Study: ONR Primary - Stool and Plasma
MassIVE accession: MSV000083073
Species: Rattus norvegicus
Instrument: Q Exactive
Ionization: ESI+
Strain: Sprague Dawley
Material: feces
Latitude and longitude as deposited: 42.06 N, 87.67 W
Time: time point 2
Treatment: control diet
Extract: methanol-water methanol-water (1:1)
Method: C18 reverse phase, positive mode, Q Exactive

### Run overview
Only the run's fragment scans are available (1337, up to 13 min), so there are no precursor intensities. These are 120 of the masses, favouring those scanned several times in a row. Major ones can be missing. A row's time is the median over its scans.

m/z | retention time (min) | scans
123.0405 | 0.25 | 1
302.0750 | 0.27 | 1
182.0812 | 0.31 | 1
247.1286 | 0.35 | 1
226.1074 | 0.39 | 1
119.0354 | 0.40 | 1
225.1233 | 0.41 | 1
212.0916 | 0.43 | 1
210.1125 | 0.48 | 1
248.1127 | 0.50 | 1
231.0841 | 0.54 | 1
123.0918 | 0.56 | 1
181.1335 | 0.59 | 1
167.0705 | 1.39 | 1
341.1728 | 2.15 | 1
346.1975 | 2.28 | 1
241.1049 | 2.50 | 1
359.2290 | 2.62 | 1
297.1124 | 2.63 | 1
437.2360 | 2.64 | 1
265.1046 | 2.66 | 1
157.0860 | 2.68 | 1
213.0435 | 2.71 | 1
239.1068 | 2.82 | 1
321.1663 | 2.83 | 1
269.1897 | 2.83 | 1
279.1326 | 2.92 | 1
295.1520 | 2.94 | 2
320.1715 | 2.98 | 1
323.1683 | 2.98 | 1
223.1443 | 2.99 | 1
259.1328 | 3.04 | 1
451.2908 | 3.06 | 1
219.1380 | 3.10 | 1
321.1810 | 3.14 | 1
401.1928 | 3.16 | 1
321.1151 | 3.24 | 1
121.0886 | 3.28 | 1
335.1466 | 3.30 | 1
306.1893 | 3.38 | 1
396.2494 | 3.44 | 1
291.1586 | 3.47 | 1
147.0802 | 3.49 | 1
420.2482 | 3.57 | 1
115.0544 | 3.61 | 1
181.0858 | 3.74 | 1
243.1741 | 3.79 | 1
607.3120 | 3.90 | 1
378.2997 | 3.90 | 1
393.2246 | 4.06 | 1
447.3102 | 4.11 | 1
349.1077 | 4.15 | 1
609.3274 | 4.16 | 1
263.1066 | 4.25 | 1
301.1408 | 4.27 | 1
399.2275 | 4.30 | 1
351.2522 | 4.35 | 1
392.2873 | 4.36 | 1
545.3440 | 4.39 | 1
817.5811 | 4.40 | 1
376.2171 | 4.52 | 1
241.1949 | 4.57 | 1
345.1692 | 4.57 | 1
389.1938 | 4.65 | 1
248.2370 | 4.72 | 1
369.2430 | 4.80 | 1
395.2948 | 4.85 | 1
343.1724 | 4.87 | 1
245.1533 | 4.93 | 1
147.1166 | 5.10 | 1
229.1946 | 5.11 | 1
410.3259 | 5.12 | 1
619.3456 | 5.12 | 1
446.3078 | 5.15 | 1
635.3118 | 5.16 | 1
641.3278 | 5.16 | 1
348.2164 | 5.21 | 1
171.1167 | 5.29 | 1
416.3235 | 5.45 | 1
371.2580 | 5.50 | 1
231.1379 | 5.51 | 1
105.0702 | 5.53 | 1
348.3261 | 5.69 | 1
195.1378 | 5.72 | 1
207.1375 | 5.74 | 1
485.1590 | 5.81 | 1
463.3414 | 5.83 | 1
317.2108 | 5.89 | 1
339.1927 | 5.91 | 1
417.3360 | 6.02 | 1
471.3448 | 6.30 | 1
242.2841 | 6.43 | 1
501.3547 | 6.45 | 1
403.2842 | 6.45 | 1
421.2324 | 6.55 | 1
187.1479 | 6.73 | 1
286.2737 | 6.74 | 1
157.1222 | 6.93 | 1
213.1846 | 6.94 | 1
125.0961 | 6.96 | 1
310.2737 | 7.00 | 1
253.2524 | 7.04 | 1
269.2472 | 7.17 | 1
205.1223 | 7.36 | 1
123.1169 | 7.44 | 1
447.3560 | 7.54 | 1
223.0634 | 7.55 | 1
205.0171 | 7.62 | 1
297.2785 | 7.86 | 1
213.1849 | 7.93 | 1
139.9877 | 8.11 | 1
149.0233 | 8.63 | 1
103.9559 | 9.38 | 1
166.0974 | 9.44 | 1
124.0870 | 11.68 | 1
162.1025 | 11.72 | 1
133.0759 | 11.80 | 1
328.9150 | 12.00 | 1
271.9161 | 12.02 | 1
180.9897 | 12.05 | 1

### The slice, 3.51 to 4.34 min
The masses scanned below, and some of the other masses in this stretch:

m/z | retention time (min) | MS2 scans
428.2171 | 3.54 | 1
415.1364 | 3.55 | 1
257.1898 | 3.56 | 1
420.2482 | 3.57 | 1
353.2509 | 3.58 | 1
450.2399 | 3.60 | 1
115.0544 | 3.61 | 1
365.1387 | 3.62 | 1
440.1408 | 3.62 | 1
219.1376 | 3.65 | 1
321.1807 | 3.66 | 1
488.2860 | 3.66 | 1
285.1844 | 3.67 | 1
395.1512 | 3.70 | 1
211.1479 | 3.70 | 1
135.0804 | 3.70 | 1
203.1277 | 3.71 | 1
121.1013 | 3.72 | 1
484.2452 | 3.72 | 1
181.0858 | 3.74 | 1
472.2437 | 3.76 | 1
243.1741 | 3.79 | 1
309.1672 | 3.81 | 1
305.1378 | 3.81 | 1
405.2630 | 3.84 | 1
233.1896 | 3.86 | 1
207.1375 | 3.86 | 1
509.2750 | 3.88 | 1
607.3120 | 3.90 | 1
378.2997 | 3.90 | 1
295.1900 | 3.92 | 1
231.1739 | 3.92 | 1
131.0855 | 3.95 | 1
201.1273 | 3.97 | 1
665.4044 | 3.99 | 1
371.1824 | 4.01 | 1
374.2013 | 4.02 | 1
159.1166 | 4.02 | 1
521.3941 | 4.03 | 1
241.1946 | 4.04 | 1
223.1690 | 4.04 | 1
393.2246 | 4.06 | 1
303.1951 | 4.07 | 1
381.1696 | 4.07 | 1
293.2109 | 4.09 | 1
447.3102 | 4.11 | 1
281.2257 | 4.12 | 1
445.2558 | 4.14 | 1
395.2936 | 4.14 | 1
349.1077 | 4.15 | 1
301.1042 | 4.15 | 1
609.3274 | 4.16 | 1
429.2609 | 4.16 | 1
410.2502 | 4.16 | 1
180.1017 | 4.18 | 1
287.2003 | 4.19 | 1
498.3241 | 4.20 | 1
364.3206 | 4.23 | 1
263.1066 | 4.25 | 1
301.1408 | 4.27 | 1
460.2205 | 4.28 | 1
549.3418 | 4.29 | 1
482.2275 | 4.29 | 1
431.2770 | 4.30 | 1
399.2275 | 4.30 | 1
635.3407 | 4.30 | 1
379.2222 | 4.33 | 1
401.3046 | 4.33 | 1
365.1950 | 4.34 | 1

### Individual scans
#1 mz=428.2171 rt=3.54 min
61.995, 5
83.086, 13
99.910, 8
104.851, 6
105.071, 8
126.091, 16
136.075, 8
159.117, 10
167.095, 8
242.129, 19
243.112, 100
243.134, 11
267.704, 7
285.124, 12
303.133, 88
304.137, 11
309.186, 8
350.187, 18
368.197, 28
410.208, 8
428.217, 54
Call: Ion formula probably C23H30N3O5+. Another ion of the same compound would help confirm this.
Assigned peaks:
  428.217 = C23H30N3O5+ precursor
  410.208 = C23H28N3O4+ (H2O lost)
  368.197 = C21H26N3O3+ (C2H4O2 lost)
  350.187 = C21H24N3O2+ (C2H6O3 lost)
  309.186 = C21H25O2+ (C2H5N3O3 lost)
  303.133 = C16H19N2O4+ (C7H11NO lost)
  285.124 = C16H17N2O3+ (C7H13NO2 lost)
  243.134 = C11H19N2O4+ (C12H11NO lost)
  243.112 = C14H15N2O2+ (C9H15NO3 lost)
  242.129 = C14H16N3O+ (C9H14O4 lost)
  159.117 = C12H15+
  136.075 = C8H10NO+
  126.091 = C7H12NO+
  105.071 = C8H9+
  83.086 = C6H11+

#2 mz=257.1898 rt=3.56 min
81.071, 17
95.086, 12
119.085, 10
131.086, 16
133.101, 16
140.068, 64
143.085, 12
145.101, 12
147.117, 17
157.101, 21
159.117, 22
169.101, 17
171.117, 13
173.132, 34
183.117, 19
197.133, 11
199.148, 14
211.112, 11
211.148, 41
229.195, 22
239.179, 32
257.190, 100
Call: The ion is C18H25O+.
Assigned peaks:
  257.190 = C18H25O+ precursor
  239.179 = C18H23+ (H2O lost)
  229.195 = C17H25+ (CO lost)
  211.148 = C16H19+ (C2H6O lost)
  199.148 = C15H19+ (C3H6O lost)
  197.133 = C15H17+ (C3H8O lost)
  183.117 = C14H15+ (C4H10O lost)
  173.132 = C13H17+ (C5H8O lost)
  171.117 = C13H15+ (C5H10O lost)
  169.101 = C13H13+ (C5H12O lost)
  159.117 = C12H15+ (C6H10O lost)
  157.101 = C12H13+ (C6H12O lost)
  147.117 = C11H15+ (C7H10O lost)
  145.101 = C11H13+ (C7H12O lost)
  143.085 = C11H11+ (C7H14O lost)
  133.101 = C10H13+ (C8H12O lost)
  131.086 = C10H11+ (C8H14O lost)
  119.085 = C9H11+ (C9H14O lost)
  95.086 = C7H11+ (C11H14O lost)
  81.071 = C6H9+ (C12H16O lost)

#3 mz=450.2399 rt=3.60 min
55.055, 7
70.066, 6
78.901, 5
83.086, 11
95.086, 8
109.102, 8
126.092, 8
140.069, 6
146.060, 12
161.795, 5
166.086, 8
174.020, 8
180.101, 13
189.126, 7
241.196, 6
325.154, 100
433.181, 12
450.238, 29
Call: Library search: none. No formula scored well. Fragments with one fitting formula: 146.060 C9H8NO+, 126.092 C7H12NO+, 95.086 C7H11+.

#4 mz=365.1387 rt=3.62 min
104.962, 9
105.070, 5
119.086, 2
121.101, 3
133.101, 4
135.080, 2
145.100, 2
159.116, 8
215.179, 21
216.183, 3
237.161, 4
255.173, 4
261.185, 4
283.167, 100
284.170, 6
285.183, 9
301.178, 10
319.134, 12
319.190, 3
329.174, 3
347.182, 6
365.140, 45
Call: Ion C17H26NaO5S+, likely [M+Na]+ of C17H26O5S; structure open.
Assigned peaks:
  365.140 = C17H26NaO5S+ precursor
  319.134 = C16H24NaO3S+ (CH2O2 lost)
  301.178 = C17H26NaO3+ (O2S lost)
  285.183 = C17H26NaO2+ (SO3 lost)
  283.167 = C17H24NaO2+ (H2O3S lost)
  215.179 = C16H23+ (CH3NaO5S lost)
  159.116 = C12H15+
  133.101 = C10H13+
  105.070 = C8H9+
  104.962 = H2NaO3S+

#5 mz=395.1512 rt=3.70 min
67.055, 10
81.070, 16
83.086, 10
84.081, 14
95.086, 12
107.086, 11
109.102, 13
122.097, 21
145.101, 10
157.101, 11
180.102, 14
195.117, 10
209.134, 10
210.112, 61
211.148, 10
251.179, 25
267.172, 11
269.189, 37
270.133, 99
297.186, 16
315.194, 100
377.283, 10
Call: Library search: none. No formula scored well. Losses from the precursor: SO3 to 315.194. Fragments with one fitting formula: 157.101 C12H13+, 145.101 C11H13+, 122.097 C8H12N+, 109.102 C8H13+, 95.086 C7H11+, 84.081 C5H10N+, 83.086 C6H11+.

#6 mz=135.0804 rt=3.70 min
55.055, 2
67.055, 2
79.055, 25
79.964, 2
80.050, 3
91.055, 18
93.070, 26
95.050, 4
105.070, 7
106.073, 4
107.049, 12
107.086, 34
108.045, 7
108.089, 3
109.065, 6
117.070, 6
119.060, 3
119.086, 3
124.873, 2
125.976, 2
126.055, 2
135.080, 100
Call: The ion is C9H11O+.
Assigned peaks:
  135.080 = C9H11O+ precursor
  117.070 = C9H9+ (H2O lost)
  109.065 = C7H9O+ (C2H2 lost)
  107.086 = C8H11+ (CO lost)
  107.049 = C7H7O+ (C2H4 lost)
  105.070 = C8H9+ (CH2O lost)
  95.050 = C6H7O+ (C3H4 lost)
  93.070 = C7H9+ (C2H2O lost)
  91.055 = C7H7+ (C2H4O lost)
  79.055 = C6H7+ (C3H4O lost)
  67.055 = C5H7+ (C4H4O lost)
  55.055 = C4H7+ (C5H4O lost)

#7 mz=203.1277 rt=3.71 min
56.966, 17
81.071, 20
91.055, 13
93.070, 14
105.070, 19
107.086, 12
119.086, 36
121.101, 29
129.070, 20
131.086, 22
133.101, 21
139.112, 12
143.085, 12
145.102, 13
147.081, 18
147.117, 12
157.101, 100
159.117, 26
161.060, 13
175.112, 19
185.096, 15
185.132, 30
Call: Ion formula probably C10H19O4+.

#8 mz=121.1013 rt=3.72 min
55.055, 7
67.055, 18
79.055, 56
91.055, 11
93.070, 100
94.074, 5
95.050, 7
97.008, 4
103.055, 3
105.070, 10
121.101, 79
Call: The ion is C9H13+.
Assigned peaks:
  121.101 = C9H13+ precursor
  105.070 = C8H9+ (CH4 lost)
  93.070 = C7H9+ (C2H4 lost)
  91.055 = C7H7+ (C2H6 lost)
  79.055 = C6H7+ (C3H6 lost)
  67.055 = C5H7+ (C4H6 lost)
  55.055 = C4H7+ (C5H6 lost)

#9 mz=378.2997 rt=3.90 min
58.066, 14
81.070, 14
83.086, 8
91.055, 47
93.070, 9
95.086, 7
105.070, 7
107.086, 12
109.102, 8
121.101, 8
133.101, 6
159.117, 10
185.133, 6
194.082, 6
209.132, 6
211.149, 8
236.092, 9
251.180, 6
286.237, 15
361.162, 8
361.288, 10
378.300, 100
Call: The ion is C23H40NO3+.
Assigned peaks:
  378.300 = C23H40NO3+ precursor
  286.237 = C16H32NO3+ (C7H8 lost)
  194.082 = C10H12NO3+ (C13H28 lost)
  185.133 = C14H17+
  159.117 = C12H15+
  133.101 = C10H13+
  121.101 = C9H13+
  109.102 = C8H13+
  107.086 = C8H11+
  105.070 = C8H9+
  95.086 = C7H11+
  93.070 = C7H9+
  91.055 = C7H7+
  83.086 = C6H11+
  81.070 = C6H9+
  58.066 = C3H8N+

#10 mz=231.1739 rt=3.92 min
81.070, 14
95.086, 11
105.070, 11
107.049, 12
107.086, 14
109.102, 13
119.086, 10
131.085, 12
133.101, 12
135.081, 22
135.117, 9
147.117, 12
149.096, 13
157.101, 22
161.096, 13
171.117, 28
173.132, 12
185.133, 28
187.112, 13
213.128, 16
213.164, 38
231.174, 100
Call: The ion is C16H23O+.
Assigned peaks:
  231.174 = C16H23O+ precursor
  213.164 = C16H21+ (H2O lost)
  187.112 = C13H15O+ (C3H8 lost)
  185.133 = C14H17+ (C2H6O lost)
  173.132 = C13H17+ (C3H6O lost)
  171.117 = C13H15+ (C3H8O lost)
  161.096 = C11H13O+ (C5H10 lost)
  157.101 = C12H13+ (C4H10O lost)
  149.096 = C10H13O+ (C6H10 lost)
  147.117 = C11H15+ (C5H8O lost)
  135.117 = C10H15+ (C6H8O lost)
  135.081 = C9H11O+ (C7H12 lost)
  133.101 = C10H13+ (C6H10O lost)
  131.085 = C10H11+ (C6H12O lost)
  119.086 = C9H11+ (C7H12O lost)
  109.102 = C8H13+ (C8H10O lost)
  107.086 = C8H11+ (C8H12O lost)
  107.049 = C7H7O+ (C9H16 lost)
  105.070 = C8H9+ (C8H14O lost)
  95.086 = C7H11+ (C9H12O lost)
  81.070 = C6H9+ (C10H14O lost)

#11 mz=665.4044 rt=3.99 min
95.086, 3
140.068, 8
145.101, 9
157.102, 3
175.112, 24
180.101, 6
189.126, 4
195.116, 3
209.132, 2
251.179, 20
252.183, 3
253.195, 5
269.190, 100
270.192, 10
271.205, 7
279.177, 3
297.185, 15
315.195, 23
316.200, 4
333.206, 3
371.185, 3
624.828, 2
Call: The ion is C40H57O8+.
Assigned peaks:
  315.195 = C20H27O3+
  297.185 = C20H25O2+
  269.190 = C19H25O+
  253.195 = C19H25+
  251.179 = C19H23+
  175.112 = C12H15O+
  145.101 = C11H13+

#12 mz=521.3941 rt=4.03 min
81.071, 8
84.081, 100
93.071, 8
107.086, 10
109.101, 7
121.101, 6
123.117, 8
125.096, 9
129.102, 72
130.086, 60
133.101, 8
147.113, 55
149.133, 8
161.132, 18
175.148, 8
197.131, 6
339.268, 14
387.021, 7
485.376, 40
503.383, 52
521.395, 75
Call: Ion C30H53N2O5+, likely [M+H]+ of C30H52N2O5; structure open. Class: Steroids and steroid derivatives.
Assigned peaks:
  521.395 = C30H53N2O5+ precursor
  175.148 = C13H19+
  161.132 = C12H17+
  149.133 = C11H17+
  147.113 = C6H15N2O2+
  133.101 = C10H13+
  130.086 = C6H12NO2+
  129.102 = C6H13N2O+
  125.096 = C8H13O+
  123.117 = C9H15+
  121.101 = C9H13+
  109.101 = C8H13+
  107.086 = C8H11+
  93.071 = C7H9+
  84.081 = C5H10N+
  81.071 = C6H9+

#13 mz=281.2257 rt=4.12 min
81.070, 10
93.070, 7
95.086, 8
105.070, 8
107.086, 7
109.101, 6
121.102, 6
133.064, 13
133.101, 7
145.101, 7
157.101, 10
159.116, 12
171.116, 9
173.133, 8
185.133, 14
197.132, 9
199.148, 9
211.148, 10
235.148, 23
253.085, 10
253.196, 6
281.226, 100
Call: Ion formula probably C21H29+. This scan alone may not settle the call.
Assigned peaks:
  281.226 = C21H29+ precursor
  253.196 = C19H25+ (C2H4 lost)
  211.148 = C16H19+ (C5H10 lost)
  199.148 = C15H19+ (C6H10 lost)
  197.132 = C15H17+ (C6H12 lost)
  185.133 = C14H17+ (C7H12 lost)
  173.133 = C13H17+ (C8H12 lost)
  171.116 = C13H15+ (C8H14 lost)
  159.116 = C12H15+ (C9H14 lost)
  157.101 = C12H13+ (C9H16 lost)
  145.101 = C11H13+ (C10H16 lost)
  133.101 = C10H13+ (C11H16 lost)
  121.102 = C9H13+ (C12H16 lost)
  109.101 = C8H13+ (C13H16 lost)
  107.086 = C8H11+ (C13H18 lost)
  105.070 = C8H9+ (C13H20 lost)
  95.086 = C7H11+ (C14H18 lost)
  93.070 = C7H9+ (C14H20 lost)
  81.070 = C6H9+

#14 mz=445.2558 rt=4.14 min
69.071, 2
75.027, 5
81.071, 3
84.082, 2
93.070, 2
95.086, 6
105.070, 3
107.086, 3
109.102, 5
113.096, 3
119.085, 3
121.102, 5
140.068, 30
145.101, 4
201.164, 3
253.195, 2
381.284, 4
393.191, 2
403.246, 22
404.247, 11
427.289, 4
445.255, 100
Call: Ion C24H38NaO6+, likely [M+Na]+ of C24H38O6; structure open.

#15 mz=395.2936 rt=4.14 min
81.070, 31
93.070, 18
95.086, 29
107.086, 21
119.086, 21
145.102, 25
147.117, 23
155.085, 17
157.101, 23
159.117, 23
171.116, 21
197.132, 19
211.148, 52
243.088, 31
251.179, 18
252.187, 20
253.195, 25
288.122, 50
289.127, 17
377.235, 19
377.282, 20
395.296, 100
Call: Ion C27H39O2+, likely [M+H-2H2O]+ of C27H42O4; structure open.
Assigned peaks:
  395.296 = C27H39O2+ precursor
  253.195 = C19H25+ (C8H14O2 lost)
  252.187 = C19H24+•
  251.179 = C19H23+ (C8H16O2 lost)
  211.148 = C16H19+ (C11H20O2 lost)
  197.132 = C15H17+ (C12H22O2 lost)
  159.117 = C12H15+
  157.101 = C12H13+
  155.085 = C12H11+
  147.117 = C11H15+
  145.102 = C11H13+
  119.086 = C9H11+
  107.086 = C8H11+
  95.086 = C7H11+
  93.070 = C7H9+
  81.070 = C6H9+

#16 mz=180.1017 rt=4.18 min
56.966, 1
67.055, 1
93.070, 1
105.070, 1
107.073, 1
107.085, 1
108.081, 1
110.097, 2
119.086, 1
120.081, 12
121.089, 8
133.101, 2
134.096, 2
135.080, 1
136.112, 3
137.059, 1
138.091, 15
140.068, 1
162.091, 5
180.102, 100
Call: The ion is C10H14NO2+. Possibly formed in the source.
Assigned peaks:
  180.102 = C10H14NO2+ precursor
  162.091 = C10H12NO+ (H2O lost)
  138.091 = C8H12NO+ (C2H2O lost)
  136.112 = C9H14N+ (CO2 lost)
  134.096 = C9H12N+ (CH2O2 lost)
  121.089 = C8H11N+•
  120.081 = C8H10N+ (C2H4O2 lost)
  110.097 = C7H12N+ (C3H2O2 lost)
  105.070 = C8H9+ (C2H5NO2 lost)
  93.070 = C7H9+ (C3H5NO2 lost)

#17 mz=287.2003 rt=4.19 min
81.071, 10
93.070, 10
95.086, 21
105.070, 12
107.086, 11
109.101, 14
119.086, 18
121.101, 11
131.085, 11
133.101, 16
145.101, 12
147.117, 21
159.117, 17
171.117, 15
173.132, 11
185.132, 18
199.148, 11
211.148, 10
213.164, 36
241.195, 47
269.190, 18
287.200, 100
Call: The ion is C19H27O2+.
Assigned peaks:
  287.200 = C19H27O2+ precursor
  269.190 = C19H25O+ (H2O lost)
  241.195 = C18H25+ (CH2O2 lost)
  213.164 = C16H21+ (C3H6O2 lost)
  211.148 = C16H19+ (C3H8O2 lost)
  199.148 = C15H19+ (C4H8O2 lost)
  185.132 = C14H17+ (C5H10O2 lost)
  173.132 = C13H17+ (C6H10O2 lost)
  171.117 = C13H15+ (C6H12O2 lost)
  159.117 = C12H15+ (C7H12O2 lost)
  147.117 = C11H15+ (C8H12O2 lost)
  145.101 = C11H13+ (C8H14O2 lost)
  133.101 = C10H13+ (C9H14O2 lost)
  131.085 = C10H11+ (C9H16O2 lost)
  121.101 = C9H13+ (C10H14O2 lost)
  119.086 = C9H11+ (C10H16O2 lost)
  109.101 = C8H13+ (C11H14O2 lost)
  107.086 = C8H11+ (C11H16O2 lost)
  105.070 = C8H9+ (C11H18O2 lost)
  95.086 = C7H11+ (C12H16O2 lost)
  93.070 = C7H9+ (C12H18O2 lost)
  81.071 = C6H9+

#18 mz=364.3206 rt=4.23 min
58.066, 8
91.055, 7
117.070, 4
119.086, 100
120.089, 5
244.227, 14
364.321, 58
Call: The ion is C23H42NO2+. Class: Benzene and substituted derivatives.
Assigned peaks:
  364.321 = C23H42NO2+ precursor
  244.227 = C14H30NO2+ (C9H12 lost)
  119.086 = C9H11+
  91.055 = C7H7+
  58.066 = C3H8N+

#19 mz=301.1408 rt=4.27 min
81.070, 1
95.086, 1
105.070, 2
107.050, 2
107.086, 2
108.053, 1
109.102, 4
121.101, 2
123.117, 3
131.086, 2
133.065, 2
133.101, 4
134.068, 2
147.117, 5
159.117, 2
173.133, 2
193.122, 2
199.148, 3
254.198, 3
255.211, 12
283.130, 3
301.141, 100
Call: Ion C16H22NaO4+, likely [M+Na]+ of C16H22O4; structure open.
Assigned peaks:
  301.141 = C16H22NaO4+ precursor
  283.130 = C16H20NaO3+ (H2O lost)
  199.148 = C15H19+ (CH3NaO4 lost)
  193.122 = C12H17O2+ (C4H5NaO2 lost)
  173.133 = C13H17+ (C3H5NaO4 lost)
  159.117 = C12H15+ (C4H7NaO4 lost)
  147.117 = C11H15+ (C5H7NaO4 lost)
  133.101 = C10H13+ (C6H9NaO4 lost)
  133.065 = C9H9O+ (C7H13NaO3 lost)
  131.086 = C10H11+ (C6H11NaO4 lost)
  123.117 = C9H15+ (C7H7NaO4 lost)
  121.101 = C9H13+ (C7H9NaO4 lost)
  109.102 = C8H13+ (C8H9NaO4 lost)
  107.086 = C8H11+ (C8H11NaO4 lost)
  107.050 = C7H7O+ (C9H15NaO3 lost)
  105.070 = C8H9+ (C8H13NaO4 lost)
  95.086 = C7H11+
  81.070 = C6H9+

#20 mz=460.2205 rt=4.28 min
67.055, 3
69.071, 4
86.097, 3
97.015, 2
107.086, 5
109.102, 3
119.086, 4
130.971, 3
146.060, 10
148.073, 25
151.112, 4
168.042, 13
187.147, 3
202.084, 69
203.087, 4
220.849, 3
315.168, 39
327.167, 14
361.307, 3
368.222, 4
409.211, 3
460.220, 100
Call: Ion formula probably C25H31N3NaO4+.
Assigned peaks:
  460.220 = C25H31N3NaO4+ precursor
  368.222 = C23H30NO3+ (C2HN2NaO lost)
  327.167 = C17H24N2NaO3+ (C8H7NO lost)
  315.168 = C16H24N2NaO3+ (C9H7NO lost)
  202.084 = C10H13NNaO2+
  187.147 = C14H19+
  168.042 = C9H7NNaO+
  151.112 = C10H15O+
  148.073 = C7H11NNaO+
  146.060 = C9H8NO+
  119.086 = C9H11+
  109.102 = C8H13+
  107.086 = C8H11+
  86.097 = C5H12N+
  69.071 = C5H9+
  67.055 = C5H7+

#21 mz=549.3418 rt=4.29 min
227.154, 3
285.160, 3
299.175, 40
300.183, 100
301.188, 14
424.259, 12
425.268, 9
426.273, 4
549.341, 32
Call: Ion C32H45N4O4+, likely [M+H]+ of C32H44N4O4; structure open. Class: Tetrapyrroles and derivatives. This scan alone may not settle the call.
Assigned peaks:
  549.341 = C32H45N4O4+ precursor
  424.259 = C25H34N3O3+ (C7H11NO lost)
  300.183 = C18H24N2O2+•
  299.175 = C18H23N2O2+

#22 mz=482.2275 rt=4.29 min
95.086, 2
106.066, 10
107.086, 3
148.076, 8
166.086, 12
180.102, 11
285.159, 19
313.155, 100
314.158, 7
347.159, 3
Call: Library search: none. Formula candidates: C22H38NNaO7P+ 0.26. Fragments with one fitting formula: 166.086 C9H12NO2+, 106.066 C7H8N+.

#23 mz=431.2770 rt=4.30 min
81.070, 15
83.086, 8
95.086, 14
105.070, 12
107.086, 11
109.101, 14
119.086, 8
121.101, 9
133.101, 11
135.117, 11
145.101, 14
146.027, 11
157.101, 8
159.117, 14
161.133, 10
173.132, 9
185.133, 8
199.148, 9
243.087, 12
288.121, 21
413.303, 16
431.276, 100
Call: The ion is C24H40NaO5+. This scan alone may not settle the call.
Assigned peaks:
  431.276 = C24H40NaO5+ precursor
  199.148 = C15H19+
  185.133 = C14H17+
  173.132 = C13H17+
  161.133 = C12H17+
  159.117 = C12H15+
  157.101 = C12H13+
  145.101 = C11H13+
  135.117 = C10H15+
  133.101 = C10H13+
  121.101 = C9H13+
  119.086 = C9H11+
  109.101 = C8H13+
  107.086 = C8H11+
  105.070 = C8H9+
  95.086 = C7H11+
  83.086 = C6H11+
  81.070 = C6H9+

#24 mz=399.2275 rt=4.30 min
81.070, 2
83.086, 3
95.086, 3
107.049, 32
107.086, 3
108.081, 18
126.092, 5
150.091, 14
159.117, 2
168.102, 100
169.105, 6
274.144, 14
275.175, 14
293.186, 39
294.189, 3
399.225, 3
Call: Ion C23H31N2O4+, likely [M+H]+ of C23H30N2O4; structure open.
Assigned peaks:
  399.225 = C23H31N2O4+ precursor
  293.186 = C16H25N2O3+ (C7H6O lost)
  275.175 = C16H23N2O2+ (C7H8O2 lost)
  274.144 = C16H20NO3+ (C7H11NO lost)
  168.102 = C9H14NO2+
  150.091 = C9H12NO+
  126.092 = C7H12NO+
  108.081 = C7H10N+
  107.049 = C7H7O+

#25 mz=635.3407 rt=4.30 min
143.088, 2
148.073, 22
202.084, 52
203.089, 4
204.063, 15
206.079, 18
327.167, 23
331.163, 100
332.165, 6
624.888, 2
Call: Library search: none. Formula candidates: C33H48N4NaO7+ 0.13.

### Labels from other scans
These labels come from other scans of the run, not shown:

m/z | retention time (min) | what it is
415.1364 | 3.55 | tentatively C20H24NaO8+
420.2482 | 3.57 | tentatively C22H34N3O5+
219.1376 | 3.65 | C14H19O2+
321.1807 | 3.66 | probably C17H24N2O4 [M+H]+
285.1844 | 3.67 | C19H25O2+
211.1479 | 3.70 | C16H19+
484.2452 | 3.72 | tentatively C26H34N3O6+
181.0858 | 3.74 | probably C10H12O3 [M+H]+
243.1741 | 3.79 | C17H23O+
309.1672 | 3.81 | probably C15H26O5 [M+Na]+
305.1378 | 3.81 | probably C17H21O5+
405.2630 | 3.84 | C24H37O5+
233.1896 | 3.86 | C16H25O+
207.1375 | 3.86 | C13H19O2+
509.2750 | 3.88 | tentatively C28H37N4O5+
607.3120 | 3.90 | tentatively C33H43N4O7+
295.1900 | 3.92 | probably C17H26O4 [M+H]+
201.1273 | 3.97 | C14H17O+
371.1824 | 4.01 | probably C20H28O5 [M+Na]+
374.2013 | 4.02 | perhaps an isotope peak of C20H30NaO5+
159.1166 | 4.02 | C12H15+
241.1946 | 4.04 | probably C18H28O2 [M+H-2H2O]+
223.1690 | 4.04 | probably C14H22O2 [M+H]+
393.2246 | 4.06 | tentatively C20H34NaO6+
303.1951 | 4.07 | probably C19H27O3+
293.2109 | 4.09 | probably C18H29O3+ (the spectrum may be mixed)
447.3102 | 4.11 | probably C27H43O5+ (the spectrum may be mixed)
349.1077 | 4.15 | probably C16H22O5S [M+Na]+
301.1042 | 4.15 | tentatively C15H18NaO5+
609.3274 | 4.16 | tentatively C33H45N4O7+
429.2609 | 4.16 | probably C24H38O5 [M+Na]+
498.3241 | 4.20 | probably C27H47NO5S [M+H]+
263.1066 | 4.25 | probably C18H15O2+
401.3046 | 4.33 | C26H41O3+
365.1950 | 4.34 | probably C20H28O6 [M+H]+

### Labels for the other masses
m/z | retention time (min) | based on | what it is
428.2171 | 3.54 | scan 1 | tentatively C23H30N3O5+
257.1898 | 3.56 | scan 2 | C18H25O+
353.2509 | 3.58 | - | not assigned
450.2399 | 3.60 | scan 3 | not assigned
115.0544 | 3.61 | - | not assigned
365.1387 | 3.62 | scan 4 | probably C17H26O5S [M+Na]+
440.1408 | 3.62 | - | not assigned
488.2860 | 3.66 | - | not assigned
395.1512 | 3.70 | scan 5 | not assigned
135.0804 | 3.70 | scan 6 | C9H11O+
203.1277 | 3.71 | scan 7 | tentatively C10H19O4+
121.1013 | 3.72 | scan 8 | C9H13+
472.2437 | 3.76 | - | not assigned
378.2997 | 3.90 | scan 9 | C23H40NO3+
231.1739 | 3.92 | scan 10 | C16H23O+
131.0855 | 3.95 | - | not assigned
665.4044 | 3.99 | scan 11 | C40H57O8+
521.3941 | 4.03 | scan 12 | probably C30H52N2O5 [M+H]+
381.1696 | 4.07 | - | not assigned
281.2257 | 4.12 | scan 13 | tentatively C21H29+
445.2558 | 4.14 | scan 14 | probably C24H38O6 [M+Na]+
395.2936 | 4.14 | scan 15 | probably C27H42O4 [M+H-2H2O]+
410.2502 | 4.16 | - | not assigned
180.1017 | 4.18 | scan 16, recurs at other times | C10H14NO2+ (perhaps background, or a peak's tail)
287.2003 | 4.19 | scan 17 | C19H27O2+
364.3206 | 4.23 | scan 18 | C23H42NO2+
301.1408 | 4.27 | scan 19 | probably C16H22O4 [M+Na]+
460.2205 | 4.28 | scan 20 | tentatively C25H31N3NaO4+
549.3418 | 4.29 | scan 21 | probably C32H44N4O4 [M+H]+
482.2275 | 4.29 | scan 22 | not assigned
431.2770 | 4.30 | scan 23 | probably C24H40NaO5+
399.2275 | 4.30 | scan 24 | probably C23H30N2O4 [M+H]+
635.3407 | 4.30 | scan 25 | not assigned
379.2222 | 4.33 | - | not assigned